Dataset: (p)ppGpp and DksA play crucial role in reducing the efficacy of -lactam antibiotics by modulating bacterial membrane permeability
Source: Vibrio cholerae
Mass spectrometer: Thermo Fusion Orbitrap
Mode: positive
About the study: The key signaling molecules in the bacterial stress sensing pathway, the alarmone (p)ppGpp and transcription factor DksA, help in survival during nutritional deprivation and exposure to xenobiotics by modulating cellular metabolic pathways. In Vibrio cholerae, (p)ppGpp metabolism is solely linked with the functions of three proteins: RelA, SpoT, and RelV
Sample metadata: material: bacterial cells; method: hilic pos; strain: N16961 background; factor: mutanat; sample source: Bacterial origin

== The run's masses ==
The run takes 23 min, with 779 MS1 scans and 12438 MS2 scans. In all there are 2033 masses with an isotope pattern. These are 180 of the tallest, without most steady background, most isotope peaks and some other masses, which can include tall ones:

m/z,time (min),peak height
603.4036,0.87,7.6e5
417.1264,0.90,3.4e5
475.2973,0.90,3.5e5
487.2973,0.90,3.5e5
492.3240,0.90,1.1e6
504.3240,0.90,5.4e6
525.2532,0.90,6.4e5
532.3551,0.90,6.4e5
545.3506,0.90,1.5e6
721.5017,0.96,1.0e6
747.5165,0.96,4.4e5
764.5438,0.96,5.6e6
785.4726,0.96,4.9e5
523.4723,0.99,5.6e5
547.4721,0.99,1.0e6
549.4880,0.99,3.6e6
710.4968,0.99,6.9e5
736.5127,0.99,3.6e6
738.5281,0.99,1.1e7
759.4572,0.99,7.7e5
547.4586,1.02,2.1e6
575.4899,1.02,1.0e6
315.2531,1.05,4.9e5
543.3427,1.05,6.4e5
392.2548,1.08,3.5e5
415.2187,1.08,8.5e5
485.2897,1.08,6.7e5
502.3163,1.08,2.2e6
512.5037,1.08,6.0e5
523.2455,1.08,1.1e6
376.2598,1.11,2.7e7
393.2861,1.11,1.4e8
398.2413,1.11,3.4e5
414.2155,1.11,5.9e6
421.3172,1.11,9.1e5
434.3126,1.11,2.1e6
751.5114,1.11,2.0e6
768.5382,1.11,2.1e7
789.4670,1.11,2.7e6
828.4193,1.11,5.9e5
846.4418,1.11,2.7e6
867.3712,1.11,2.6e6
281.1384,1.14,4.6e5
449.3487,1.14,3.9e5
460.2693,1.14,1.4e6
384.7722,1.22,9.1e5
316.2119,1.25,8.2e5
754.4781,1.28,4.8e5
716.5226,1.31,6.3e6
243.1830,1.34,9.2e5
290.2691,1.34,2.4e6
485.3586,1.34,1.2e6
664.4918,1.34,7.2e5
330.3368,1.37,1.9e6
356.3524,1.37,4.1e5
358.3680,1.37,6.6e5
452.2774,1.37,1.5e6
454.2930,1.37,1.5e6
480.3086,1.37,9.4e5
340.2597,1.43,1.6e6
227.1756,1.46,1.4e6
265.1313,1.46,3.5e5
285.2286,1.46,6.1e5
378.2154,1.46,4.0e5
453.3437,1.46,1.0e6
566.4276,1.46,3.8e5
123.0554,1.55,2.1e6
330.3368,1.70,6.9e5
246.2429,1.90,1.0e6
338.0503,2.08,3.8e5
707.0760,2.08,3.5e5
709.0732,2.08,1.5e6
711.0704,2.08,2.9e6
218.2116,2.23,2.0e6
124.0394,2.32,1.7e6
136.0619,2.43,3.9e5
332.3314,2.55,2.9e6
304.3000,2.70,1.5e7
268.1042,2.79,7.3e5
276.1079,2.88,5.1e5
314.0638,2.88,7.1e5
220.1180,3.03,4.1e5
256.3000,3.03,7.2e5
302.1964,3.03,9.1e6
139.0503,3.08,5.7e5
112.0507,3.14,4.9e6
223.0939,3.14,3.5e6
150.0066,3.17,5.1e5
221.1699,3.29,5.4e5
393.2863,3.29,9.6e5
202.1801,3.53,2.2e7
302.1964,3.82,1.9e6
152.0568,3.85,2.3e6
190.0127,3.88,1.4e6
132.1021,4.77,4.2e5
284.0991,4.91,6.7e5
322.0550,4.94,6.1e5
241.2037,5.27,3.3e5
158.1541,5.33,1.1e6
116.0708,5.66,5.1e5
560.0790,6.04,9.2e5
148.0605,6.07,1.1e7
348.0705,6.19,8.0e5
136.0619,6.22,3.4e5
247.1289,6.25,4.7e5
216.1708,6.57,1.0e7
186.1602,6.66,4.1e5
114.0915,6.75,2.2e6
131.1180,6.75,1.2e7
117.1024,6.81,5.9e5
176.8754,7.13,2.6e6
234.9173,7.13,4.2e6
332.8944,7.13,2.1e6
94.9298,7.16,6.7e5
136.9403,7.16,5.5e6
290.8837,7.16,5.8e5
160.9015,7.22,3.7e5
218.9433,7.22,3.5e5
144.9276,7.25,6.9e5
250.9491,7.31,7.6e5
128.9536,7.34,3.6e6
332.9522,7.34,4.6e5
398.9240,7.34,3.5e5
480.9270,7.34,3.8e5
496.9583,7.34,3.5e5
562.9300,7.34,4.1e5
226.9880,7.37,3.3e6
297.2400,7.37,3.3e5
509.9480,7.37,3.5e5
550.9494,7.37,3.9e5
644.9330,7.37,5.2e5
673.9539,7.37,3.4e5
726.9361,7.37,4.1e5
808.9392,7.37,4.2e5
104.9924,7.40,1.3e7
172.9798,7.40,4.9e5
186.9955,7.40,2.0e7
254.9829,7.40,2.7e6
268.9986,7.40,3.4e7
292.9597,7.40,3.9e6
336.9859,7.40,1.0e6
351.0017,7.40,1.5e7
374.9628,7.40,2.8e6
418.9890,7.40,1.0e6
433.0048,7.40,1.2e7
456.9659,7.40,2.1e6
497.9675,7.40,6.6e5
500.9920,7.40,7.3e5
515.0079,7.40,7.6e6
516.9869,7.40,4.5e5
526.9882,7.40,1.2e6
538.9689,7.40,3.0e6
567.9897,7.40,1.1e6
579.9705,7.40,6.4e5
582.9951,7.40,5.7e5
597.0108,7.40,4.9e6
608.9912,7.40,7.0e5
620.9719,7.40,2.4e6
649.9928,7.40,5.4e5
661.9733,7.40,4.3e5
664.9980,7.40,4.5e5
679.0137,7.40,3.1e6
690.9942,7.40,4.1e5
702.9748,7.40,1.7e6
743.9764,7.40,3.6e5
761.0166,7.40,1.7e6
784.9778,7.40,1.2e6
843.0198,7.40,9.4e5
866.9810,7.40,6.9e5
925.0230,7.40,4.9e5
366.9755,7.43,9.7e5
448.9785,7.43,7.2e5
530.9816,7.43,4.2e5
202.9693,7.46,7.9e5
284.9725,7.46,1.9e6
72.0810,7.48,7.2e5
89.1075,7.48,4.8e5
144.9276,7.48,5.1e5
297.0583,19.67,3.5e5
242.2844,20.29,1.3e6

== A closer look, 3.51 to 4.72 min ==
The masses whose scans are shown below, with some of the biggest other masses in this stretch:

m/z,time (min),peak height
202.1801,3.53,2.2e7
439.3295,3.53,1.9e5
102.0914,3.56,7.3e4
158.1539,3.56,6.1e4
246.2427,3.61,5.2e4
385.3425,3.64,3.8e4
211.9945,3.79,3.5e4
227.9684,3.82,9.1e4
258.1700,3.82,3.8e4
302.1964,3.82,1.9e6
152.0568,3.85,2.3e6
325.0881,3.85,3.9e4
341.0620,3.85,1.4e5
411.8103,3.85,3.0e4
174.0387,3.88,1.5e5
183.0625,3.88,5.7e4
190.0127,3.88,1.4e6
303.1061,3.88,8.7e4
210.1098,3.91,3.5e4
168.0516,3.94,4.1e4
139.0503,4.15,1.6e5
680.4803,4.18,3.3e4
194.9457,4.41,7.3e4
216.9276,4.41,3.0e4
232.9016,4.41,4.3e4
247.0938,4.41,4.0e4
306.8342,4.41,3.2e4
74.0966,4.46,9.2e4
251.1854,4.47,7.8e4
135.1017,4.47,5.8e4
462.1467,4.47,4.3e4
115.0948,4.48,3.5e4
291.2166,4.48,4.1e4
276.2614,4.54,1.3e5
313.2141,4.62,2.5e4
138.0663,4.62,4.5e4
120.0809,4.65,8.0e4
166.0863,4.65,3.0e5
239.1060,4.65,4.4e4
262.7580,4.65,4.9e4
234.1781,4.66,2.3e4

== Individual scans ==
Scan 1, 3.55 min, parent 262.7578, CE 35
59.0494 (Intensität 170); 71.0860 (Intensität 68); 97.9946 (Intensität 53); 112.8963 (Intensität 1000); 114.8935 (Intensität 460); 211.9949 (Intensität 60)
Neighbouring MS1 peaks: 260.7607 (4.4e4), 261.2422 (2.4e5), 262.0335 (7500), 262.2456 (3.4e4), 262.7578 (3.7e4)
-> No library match. No confident formula. The spectrum may be mixed.

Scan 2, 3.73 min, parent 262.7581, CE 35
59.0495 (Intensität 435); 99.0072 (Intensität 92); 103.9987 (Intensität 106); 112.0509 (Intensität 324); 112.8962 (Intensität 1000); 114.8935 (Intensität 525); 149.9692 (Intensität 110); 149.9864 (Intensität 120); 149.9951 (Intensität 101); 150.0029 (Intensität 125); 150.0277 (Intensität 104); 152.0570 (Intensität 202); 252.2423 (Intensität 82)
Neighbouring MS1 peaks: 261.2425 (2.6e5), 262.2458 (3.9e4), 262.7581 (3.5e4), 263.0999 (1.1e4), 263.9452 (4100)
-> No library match. No confident formula. The spectrum may be mixed.

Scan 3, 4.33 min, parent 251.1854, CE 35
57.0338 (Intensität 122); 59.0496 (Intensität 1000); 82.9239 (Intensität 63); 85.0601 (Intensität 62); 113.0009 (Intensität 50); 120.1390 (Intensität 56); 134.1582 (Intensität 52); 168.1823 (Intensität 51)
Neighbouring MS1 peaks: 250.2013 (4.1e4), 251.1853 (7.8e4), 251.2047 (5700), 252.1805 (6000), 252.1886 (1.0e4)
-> [M+H]+ of C12H26O5; best candidate, uncertain: Tetrapropylene glycol, CC(O)COC(C)COC(C)COC(C)CO.
Peaks: 57.0338 = C3H5O+; 59.0496 = C3H7O+
Ranked candidates for C12H26O5 [M+H]+: Tetrapropylene glycol, CC(O)COC(C)COC(C)COC(C)CO 65%; CC(O)COC(C)COCC(C)OCC(C)O 5%; CCC(O)OC(C)COCC(C)OC(O)CC 3%; not listed 27%

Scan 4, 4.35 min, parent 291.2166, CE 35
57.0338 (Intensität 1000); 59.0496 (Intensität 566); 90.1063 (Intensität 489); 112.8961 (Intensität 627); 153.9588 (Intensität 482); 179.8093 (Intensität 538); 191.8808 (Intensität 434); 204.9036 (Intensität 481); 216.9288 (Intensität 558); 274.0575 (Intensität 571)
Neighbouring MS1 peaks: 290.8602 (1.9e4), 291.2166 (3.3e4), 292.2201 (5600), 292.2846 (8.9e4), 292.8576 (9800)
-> Ion formula probably C15H31O5+. Some main peaks are unassigned, so the spectrum may be mixed.

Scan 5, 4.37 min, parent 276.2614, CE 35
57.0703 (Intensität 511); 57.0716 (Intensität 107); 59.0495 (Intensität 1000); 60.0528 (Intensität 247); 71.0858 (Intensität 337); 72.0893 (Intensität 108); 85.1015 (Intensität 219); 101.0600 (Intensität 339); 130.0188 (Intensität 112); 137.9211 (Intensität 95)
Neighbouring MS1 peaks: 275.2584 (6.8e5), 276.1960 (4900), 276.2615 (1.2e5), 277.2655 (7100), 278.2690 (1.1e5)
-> Ion C16H35O3+, likely [M+H]+ of C16H34O3; structure open. The selected precursor is its M+1 isotope peak.

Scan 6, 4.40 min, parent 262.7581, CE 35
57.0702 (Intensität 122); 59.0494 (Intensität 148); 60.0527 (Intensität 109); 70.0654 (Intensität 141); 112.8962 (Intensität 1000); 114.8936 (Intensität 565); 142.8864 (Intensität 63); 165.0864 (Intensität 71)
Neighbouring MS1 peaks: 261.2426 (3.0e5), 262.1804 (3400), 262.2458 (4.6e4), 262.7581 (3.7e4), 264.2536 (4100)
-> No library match. No confident formula. The spectrum may be mixed.

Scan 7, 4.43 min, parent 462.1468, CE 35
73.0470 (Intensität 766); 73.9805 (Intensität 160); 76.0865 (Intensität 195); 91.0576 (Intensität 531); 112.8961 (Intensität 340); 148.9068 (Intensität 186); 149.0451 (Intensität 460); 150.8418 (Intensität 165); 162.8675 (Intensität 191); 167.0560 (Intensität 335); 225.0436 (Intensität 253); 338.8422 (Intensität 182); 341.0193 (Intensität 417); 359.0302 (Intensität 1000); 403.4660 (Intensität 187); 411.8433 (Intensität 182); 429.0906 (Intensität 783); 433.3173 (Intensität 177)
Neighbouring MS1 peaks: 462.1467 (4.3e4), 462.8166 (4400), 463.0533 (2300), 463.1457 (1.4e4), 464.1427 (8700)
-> Likely siloxane background ion.

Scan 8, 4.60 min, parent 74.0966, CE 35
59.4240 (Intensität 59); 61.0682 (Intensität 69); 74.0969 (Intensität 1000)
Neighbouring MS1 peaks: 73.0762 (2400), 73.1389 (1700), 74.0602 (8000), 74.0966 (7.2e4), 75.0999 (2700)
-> Ion formula probably C4H12N+. A better scan would help confirm this.

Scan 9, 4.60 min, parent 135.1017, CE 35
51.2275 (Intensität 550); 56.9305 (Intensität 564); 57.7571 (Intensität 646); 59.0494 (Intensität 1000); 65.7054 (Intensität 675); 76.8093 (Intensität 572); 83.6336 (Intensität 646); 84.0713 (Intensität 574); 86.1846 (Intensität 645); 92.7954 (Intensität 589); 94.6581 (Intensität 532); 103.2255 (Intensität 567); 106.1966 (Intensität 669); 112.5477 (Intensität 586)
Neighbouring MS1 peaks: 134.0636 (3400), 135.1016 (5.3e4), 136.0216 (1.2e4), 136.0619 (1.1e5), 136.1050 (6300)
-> Ion C6H15O3+, likely [M+H]+ of C6H14O3; structure open. Some main peaks are unassigned, so the spectrum may be mixed.

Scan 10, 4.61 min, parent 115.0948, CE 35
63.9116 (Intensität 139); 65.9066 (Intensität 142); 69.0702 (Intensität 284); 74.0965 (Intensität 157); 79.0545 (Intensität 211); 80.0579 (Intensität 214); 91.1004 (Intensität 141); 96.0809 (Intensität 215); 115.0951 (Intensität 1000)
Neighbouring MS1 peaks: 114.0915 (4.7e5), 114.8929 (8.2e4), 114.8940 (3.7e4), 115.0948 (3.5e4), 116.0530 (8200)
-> [M+H]+ of C6H11NO; best candidate, uncertain: Caprolactam, OC1=NCCCCC1. The selected precursor is its M+1 isotope peak. The spectrum may be mixed.

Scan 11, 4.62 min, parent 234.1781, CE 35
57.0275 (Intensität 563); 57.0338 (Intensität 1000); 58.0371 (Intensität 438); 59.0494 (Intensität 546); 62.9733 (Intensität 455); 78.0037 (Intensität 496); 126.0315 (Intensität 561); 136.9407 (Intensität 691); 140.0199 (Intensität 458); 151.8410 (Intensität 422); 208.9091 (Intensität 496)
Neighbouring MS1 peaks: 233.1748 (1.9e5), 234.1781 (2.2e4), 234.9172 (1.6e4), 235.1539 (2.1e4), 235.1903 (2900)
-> The ion is C12H25O4+. The selected precursor is its M+1 isotope peak.

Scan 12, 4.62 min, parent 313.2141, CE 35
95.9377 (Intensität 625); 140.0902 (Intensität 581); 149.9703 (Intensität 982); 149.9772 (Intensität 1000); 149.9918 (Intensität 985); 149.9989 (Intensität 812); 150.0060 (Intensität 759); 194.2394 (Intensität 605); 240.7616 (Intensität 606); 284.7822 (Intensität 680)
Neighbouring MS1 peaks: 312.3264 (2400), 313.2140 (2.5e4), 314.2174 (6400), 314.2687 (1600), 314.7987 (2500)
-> The ion is C16H34KO3+. Another ion of the same compound would help confirm this. Some main peaks are unassigned, so the spectrum may be mixed.

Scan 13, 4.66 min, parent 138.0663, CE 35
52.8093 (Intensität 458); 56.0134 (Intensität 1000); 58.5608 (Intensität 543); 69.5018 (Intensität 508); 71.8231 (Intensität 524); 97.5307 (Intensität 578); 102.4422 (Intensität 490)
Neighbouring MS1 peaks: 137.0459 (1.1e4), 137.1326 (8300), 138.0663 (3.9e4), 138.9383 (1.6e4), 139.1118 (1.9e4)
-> The ion is C6H8N3O+. A better scan would help confirm this. Some main peaks are unassigned, so the spectrum may be mixed.

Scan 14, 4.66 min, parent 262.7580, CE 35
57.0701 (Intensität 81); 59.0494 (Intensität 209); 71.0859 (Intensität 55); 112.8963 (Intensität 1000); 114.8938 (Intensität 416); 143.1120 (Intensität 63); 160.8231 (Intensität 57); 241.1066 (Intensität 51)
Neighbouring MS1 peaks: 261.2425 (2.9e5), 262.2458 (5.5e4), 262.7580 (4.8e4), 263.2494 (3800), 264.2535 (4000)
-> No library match. No confident formula. The spectrum may be mixed.

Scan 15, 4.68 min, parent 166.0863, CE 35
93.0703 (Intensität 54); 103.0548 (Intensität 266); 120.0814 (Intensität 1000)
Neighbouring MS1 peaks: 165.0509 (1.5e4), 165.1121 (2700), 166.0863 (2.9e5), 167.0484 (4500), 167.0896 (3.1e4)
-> Putatively Phenylalanine (C9H11NO2, [M+H]+): NC(Cc1ccccc1)C(=O)O.
Peaks: 93.0703 = C7H9+ loss of C2H3NO2; 103.0548 = C8H7+ loss of CH5NO2; 120.0814 = C8H10N+ loss of CH2O2

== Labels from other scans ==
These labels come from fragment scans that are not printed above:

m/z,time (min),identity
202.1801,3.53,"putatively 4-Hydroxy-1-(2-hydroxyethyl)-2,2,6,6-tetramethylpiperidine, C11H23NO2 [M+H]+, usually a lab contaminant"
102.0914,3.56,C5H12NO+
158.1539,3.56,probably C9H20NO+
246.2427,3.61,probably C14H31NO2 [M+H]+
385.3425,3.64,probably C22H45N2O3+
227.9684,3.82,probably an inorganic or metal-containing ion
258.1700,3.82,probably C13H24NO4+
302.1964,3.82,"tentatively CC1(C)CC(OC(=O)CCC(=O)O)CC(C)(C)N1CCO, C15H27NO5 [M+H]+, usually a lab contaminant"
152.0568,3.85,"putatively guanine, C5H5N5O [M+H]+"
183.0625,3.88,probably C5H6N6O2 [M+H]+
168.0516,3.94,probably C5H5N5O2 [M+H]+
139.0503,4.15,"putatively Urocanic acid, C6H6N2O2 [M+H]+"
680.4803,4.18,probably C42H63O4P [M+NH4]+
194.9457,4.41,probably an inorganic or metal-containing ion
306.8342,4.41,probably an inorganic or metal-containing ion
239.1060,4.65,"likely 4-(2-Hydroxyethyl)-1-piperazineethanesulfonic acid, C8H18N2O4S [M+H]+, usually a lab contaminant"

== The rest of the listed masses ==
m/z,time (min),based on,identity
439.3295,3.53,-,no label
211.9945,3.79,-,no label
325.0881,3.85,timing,probably [2M+Na]+ of the molecule that gives 152.0568 (putatively guanine)
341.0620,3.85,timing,probably [2M+K]+ of the molecule that gives 152.0568 (putatively guanine)
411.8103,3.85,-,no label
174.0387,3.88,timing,probably [M+Na]+ of the molecule that gives 152.0568 (putatively guanine)
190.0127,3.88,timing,probably [M+K]+ of the molecule that gives 152.0568 (putatively guanine)
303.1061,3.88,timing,probably [2M+H]+ of the molecule that gives 152.0568 (putatively guanine)
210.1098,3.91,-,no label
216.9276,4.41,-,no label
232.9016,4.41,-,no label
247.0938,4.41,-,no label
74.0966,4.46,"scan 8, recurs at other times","tentatively C4H12N+ (perhaps background, or a peak's tail)"
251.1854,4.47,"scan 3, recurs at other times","tentatively Tetrapropylene glycol, C12H26O5 [M+H]+, usually a lab contaminant (perhaps background, or a peak's tail)"
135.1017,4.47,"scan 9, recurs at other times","probably C6H14O3 [M+H]+ (the spectrum may be mixed) (perhaps background, or a peak's tail)"
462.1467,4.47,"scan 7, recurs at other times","probably a siloxane background ion (perhaps background, or a peak's tail)"
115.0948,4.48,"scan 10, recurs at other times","perhaps an isotope peak of C6H12NO+ (perhaps background, or a peak's tail)"
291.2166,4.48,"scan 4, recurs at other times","tentatively C15H31O5+ (the spectrum may be mixed) (perhaps background, or a peak's tail)"
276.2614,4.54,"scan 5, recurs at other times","perhaps an isotope peak of C16H35O3+ (perhaps background, or a peak's tail)"
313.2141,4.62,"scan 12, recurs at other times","probably C16H34KO3+ (the spectrum may be mixed) (perhaps background, or a peak's tail)"
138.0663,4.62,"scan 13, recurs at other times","probably C6H8N3O+ (the spectrum may be mixed) (perhaps background, or a peak's tail)"
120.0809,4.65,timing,probably an in-source fragment of the molecule that gives 166.0863 (putatively Phenylalanine)
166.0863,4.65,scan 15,"putatively Phenylalanine, C9H11NO2 [M+H]+"
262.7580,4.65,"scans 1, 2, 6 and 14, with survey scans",probably an isotope peak of 260.7609
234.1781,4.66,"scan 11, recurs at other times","perhaps an isotope peak of C12H25O4+ (perhaps background, or a peak's tail)"

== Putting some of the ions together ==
- At 3.85 min, 6 masses probably come from one molecule, putatively guanine (C5H5N5O): 152.0568 [M+H]+, 174.0387 [M+Na]+, 190.0127 [M+K]+, 303.1061 [2M+H]+, 325.0881 [2M+Na]+ and 341.0620 [2M+K]+.
- At 4.65 min, 2 masses probably come from one molecule, putatively Phenylalanine (C9H11NO2): 166.0863 [M+H]+ and 120.0809 fragment.